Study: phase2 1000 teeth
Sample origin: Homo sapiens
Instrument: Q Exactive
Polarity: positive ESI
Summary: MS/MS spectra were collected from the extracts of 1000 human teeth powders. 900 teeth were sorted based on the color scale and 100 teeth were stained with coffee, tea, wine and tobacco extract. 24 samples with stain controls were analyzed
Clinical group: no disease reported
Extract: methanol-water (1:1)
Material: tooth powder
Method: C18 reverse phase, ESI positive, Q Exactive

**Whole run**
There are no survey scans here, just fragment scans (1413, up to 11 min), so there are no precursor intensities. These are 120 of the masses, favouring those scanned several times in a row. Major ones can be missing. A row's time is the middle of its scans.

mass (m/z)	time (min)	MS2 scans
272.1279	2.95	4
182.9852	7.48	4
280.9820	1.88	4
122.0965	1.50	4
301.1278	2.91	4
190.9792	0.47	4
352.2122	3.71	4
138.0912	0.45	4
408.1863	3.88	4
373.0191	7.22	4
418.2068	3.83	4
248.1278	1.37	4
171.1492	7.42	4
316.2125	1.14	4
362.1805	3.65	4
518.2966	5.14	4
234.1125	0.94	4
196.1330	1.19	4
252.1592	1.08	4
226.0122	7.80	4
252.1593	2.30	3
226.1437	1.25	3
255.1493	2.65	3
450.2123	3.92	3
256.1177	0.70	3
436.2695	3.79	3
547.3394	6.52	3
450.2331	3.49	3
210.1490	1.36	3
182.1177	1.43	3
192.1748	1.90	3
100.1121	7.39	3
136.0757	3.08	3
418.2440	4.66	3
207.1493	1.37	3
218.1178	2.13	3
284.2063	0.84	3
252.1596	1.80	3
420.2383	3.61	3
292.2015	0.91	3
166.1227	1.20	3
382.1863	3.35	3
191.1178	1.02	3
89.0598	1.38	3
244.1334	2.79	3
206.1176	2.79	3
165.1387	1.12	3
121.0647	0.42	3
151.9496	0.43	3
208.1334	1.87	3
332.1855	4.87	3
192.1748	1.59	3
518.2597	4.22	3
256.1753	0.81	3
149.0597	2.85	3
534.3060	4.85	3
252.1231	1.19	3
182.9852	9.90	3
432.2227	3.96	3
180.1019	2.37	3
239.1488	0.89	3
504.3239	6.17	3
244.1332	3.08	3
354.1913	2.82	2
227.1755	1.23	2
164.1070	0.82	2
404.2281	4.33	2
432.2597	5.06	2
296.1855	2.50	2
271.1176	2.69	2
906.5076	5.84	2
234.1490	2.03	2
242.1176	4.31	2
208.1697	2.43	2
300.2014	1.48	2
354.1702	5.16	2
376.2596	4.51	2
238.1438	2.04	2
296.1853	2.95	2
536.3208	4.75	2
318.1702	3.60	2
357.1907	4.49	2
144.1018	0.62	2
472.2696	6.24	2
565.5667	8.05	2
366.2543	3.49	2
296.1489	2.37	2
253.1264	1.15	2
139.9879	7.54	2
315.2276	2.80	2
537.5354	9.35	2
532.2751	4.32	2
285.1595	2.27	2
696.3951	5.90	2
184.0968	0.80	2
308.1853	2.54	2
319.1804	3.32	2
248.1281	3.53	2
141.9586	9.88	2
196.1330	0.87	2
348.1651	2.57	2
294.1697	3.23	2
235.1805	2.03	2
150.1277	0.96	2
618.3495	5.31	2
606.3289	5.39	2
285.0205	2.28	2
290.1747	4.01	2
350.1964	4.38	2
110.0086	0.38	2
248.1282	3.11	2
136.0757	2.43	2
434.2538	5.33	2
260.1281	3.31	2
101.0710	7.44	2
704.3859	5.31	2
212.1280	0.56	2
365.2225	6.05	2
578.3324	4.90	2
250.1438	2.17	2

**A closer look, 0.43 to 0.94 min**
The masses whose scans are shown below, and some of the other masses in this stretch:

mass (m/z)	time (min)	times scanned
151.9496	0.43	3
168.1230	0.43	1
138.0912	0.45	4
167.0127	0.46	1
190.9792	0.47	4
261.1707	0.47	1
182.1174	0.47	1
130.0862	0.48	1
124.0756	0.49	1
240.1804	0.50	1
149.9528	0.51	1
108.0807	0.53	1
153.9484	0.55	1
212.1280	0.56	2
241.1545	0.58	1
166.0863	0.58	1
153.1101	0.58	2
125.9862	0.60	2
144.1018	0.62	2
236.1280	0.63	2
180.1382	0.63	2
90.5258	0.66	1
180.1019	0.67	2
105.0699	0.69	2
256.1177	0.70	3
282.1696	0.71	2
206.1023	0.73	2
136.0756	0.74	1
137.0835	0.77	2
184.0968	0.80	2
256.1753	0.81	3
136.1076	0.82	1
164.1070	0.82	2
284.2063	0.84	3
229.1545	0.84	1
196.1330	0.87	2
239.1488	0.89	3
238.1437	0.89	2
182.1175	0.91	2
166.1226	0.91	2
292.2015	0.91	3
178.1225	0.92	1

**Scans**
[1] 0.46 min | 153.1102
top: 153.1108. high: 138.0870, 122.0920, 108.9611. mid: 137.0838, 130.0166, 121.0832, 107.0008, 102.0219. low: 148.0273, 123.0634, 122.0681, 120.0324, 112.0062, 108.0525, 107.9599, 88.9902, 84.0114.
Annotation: Losses from the precursor: CH4O to 121.0832. Composition C9H14NO+; not identified further. What was isolated is the M+1 isotope of that ion.

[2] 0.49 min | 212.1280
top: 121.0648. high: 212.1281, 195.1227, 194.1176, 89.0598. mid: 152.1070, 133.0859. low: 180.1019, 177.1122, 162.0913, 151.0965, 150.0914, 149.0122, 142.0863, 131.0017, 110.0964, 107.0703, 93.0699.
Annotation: Peaks explained: 194.1176 C11H16NO2+, 152.1070 C9H14NO+, 150.0914 C9H12NO+, 121.0648 C8H9O+. Composition C11H18NO3+; not identified further. Confidence 0.99.

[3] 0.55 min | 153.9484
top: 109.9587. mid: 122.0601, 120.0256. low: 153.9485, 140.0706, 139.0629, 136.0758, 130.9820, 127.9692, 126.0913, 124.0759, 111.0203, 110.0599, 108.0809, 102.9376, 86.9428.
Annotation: Reads as inorganic or metal-containing ion. Confidence 0.80.

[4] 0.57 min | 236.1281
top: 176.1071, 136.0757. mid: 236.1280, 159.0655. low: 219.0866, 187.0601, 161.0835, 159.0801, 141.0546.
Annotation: C13H18NO3+; most likely C13H17NO3 as [M+H]+. No structure assigned. Confidence 0.92.
Structure candidates for C13H17NO3 [M+H]+, most likely first: COC(=O)C1(C)CCc2ccc(OC)cc2N1, p=17% | something else, p=83%

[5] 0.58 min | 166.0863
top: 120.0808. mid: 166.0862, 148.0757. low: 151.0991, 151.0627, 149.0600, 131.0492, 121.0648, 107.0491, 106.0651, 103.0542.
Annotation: Assigned ions: 149.0600 C9H9O2+, 131.0492 C9H7O+, 120.0808 C8H10N+, 107.0491 C7H7O+, 103.0542 C8H7+. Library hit: Phenylalanine; C9H11NO2; [M+H]+; NC(Cc1ccccc1)C(=O)O.

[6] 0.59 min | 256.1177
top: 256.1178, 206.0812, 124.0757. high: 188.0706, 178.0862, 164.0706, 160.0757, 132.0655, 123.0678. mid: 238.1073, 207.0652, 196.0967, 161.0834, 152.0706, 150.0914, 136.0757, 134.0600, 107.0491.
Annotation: Peaks explained: 206.0812 C11H12NO3+, 178.0862 C10H12NO2+, 164.0706 C9H10NO2+, 160.0757 C10H10NO+, 132.0655 C5H10NO3+, 124.0757 C7H10NO+. Composition C12H18NO5+; not identified further. Confidence 0.99.

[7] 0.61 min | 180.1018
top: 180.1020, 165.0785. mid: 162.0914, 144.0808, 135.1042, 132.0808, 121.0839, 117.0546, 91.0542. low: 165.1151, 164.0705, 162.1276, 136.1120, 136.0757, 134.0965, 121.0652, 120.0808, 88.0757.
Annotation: Composition C10H14NO2+; not identified further. Confidence 0.99.

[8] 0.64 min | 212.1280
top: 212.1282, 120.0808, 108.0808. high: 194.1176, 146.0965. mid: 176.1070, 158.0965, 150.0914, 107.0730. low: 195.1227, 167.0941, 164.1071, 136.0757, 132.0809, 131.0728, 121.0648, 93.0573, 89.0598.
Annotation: Level 3: related to the [M+H]+ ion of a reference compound, OCC(O)C(O)CNc1ccc(O)cc1, with +CH2 -O (-1.9793 Da). Ion C11H18NO3+, neutral C11H17NO3. Treat the relationship as a lead only.

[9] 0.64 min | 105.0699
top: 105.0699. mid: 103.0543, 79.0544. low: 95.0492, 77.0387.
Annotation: Composition C8H9+; not identified further.

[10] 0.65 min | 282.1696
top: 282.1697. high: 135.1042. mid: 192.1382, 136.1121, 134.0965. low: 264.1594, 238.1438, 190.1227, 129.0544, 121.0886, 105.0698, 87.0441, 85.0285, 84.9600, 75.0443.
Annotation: Ion formula probably C15H24NO4+. Confidence 0.64.

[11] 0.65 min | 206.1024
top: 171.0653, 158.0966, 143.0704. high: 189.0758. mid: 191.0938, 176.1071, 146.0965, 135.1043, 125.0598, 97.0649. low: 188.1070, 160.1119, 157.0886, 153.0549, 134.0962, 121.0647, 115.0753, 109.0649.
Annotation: C8H16NO5+; most likely C8H12O5 as [M+NH4]+. No structure assigned. Confidence 0.91.

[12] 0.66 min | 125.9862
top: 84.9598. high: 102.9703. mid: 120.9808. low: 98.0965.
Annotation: Reads as calcium adduct ion (CaC3H4NO2+). Confidence 0.65.

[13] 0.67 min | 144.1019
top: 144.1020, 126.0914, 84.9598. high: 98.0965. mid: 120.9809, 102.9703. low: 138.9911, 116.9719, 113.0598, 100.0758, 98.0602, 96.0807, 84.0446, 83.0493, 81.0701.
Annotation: Assigned product ions: 126.0914 C7H12NO+, 98.0965 C6H12N+. Composition C7H14NO2+; not identified further. Confidence 1.00.

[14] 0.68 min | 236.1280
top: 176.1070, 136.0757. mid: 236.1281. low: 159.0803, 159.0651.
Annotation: Losses from the precursor: C2H4O2 to 176.1070. C13H18NO3+; most likely C13H17NO3 as [M+H]+. No structure assigned. Confidence 0.90.

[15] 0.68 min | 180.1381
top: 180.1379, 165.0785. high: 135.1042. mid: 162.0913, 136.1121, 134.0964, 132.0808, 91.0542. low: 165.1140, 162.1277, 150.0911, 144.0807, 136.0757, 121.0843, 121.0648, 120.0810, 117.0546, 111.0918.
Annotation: Assigned product ions: 136.1121 C9H14N+, 132.0808 C9H10N+, 91.0542 C7H7+. Composition C11H18NO+; not identified further.

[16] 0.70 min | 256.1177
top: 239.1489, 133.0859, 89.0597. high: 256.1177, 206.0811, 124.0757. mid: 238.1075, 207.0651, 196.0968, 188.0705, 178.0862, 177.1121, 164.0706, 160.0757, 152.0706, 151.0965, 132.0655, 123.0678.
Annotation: Composition C12H18NO5+; not identified further. Confidence 0.94.

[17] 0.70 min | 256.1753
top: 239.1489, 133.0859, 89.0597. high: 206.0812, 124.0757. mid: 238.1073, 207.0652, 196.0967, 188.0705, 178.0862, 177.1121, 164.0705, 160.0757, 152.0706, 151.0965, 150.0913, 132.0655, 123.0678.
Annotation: Assigned product ions: 239.1489 C10H23O6+, 177.1121 C8H17O4+, 133.0859 C6H13O3+, 89.0597 C4H9O2+. Composition C10H26NO6+; not identified further. Confidence 1.00. Class: Organooxygen compounds.

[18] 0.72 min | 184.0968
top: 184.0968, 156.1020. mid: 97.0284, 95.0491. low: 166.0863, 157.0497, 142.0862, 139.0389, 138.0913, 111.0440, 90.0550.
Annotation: Fragment formulas: 156.1020 C8H14NO2+, 138.0913 C8H12NO+, 97.0284 C5H5O2+, 95.0491 C6H7O+. Composition C9H14NO3+; not identified further. Confidence 0.99.

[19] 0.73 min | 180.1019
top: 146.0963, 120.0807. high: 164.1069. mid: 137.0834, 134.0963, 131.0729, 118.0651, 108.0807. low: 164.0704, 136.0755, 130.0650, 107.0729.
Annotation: C10H14NO2+; most likely C10H13NO2 as [M+H]+. No structure assigned. Confidence 0.84.

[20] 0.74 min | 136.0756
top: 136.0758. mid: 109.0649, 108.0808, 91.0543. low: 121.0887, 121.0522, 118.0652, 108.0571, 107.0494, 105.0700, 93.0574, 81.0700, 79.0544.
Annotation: Composition C8H10NO+; not identified further. Confidence 1.00.

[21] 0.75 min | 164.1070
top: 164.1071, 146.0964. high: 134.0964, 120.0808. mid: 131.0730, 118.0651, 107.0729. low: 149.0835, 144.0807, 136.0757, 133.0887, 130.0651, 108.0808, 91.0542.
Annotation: Composition C10H14NO+; not identified further. Confidence 1.00.

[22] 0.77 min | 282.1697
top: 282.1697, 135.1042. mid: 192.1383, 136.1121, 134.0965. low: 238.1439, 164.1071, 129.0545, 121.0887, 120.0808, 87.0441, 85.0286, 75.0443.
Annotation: Assigned ions: 136.1121 C9H14N+, 134.0965 C9H12N+. Ion formula probably C15H24NO4+. Confidence 0.64.

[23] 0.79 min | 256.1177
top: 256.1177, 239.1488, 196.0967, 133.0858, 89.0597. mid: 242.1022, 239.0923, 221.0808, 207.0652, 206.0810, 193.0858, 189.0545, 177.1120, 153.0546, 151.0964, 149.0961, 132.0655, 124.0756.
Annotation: Fragments: 196.0967 C10H14NO3+, 133.0858 C6H13O3+, 89.0597 C4H9O2+. Composition C12H18NO5+; not identified further. Confidence 0.94.

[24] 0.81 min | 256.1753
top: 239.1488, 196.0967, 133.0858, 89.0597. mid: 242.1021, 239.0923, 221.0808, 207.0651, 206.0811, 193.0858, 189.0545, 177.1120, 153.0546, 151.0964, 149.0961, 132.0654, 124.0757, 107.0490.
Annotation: Losses from the precursor: NH3 to 239.1488. Ion formula probably C10H26NO6+. Confidence 0.80.

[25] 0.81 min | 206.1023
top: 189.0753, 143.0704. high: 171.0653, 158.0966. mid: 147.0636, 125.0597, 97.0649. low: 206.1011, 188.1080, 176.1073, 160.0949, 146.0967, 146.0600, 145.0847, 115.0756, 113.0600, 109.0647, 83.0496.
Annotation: Assigned product ions: 189.0753 C8H13O5+, 171.0653 C8H11O4+, 143.0704 C7H11O3+, 97.0649 C6H9O+. C8H16NO5+; most likely C8H12O5 as [M+NH4]+. No structure assigned. Confidence 0.94.

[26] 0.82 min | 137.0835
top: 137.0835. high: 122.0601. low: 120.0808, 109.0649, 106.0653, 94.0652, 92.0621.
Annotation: Low-mass fragments fit 122.0601 C7H8NO+, 120.0808 C8H10N+, 94.0652 C6H8N+.

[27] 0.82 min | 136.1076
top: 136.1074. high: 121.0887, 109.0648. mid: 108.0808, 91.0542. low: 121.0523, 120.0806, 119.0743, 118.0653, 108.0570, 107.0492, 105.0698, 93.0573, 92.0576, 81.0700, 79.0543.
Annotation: Unassigned.

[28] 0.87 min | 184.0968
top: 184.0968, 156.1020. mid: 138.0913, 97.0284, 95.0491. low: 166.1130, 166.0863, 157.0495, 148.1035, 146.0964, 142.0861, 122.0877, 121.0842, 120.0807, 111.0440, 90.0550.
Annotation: Composition C9H14NO3+; not identified further. Confidence 0.99.

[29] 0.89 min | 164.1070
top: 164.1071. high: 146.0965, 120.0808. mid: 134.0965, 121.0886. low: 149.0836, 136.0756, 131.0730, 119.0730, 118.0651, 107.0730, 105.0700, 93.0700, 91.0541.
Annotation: Composition C10H14NO+; not identified further. Confidence 1.00.

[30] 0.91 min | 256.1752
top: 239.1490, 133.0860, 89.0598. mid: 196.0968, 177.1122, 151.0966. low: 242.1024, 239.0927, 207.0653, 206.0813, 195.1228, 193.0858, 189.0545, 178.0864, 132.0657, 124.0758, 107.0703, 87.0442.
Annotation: C10H22O6, seen as [M+NH4]+; assigned to pentaethylene glycol, OCCOCCOCCOCCOCCO. Confidence 0.90.
Structure candidates for C10H22O6 [M+NH4]+, most likely first: pentaethylene glycol, OCCOCCOCCOCCOCCO, p=90% | something else, p=10%

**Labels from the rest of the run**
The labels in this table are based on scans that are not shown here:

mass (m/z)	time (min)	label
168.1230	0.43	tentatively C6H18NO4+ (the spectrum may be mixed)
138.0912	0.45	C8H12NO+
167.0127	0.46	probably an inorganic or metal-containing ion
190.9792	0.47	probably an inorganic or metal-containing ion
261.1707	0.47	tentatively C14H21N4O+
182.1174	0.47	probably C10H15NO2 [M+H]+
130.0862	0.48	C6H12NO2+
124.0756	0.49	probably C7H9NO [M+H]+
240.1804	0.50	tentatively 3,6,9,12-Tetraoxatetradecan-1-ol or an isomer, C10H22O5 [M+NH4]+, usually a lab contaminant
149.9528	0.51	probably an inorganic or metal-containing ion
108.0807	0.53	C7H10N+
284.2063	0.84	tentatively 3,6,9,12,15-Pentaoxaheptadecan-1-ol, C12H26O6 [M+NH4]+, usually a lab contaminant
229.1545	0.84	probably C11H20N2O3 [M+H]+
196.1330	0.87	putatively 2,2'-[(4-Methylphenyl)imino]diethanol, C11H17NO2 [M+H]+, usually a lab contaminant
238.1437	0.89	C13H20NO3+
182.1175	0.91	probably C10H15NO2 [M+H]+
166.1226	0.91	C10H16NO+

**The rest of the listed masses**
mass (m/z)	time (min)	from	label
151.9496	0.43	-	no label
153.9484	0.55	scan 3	probably an inorganic or metal-containing ion
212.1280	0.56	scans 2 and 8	probably C11H17NO3 [M+H]+
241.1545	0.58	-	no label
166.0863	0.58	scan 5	putatively Phenylalanine, C9H11NO2 [M+H]+
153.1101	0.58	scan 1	perhaps an isotope peak of C9H14NO+
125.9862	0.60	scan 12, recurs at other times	probably a calcium adduct ion (perhaps background, or a peak's tail)
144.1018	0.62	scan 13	C7H14NO2+
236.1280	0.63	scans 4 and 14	probably C13H17NO3 [M+H]+
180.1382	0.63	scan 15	probably C11H18NO+
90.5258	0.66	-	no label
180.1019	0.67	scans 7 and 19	probably C10H13NO2 [M+H]+
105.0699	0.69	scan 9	probably C8H9+
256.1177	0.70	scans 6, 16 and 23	C12H18NO5+
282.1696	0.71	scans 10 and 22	tentatively C15H24NO4+
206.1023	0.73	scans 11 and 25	probably C8H12O5 [M+NH4]+
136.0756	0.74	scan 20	C8H10NO+
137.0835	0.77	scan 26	no label
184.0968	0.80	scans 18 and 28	C9H14NO3+
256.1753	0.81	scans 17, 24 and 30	pentaethylene glycol, C10H22O6 [M+NH4]+, usually a lab contaminant
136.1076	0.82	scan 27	no label
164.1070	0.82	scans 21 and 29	C10H14NO+
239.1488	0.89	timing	probably [M+H]+ of the molecule that gives 256.1753 (pentaethylene glycol), usually a lab contaminant
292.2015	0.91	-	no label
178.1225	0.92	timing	probably [M+H-H2O]+ of the molecule that gives 196.1330 (putatively 2,2'-[(4-Methylphenyl)imino]diethanol), usually a lab contaminant

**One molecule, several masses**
- At 0.81 min, 2 masses probably come from one molecule, pentaethylene glycol (C10H22O6), usually a lab contaminant: 256.1753 [M+NH4]+ and 239.1488 [M+H]+.
- At 0.87 min, 2 masses probably come from one molecule, putatively 2,2'-[(4-Methylphenyl)imino]diethanol (C11H17NO2), usually a lab contaminant: 196.1330 [M+H]+ and 178.1225 [M+H-H2O]+.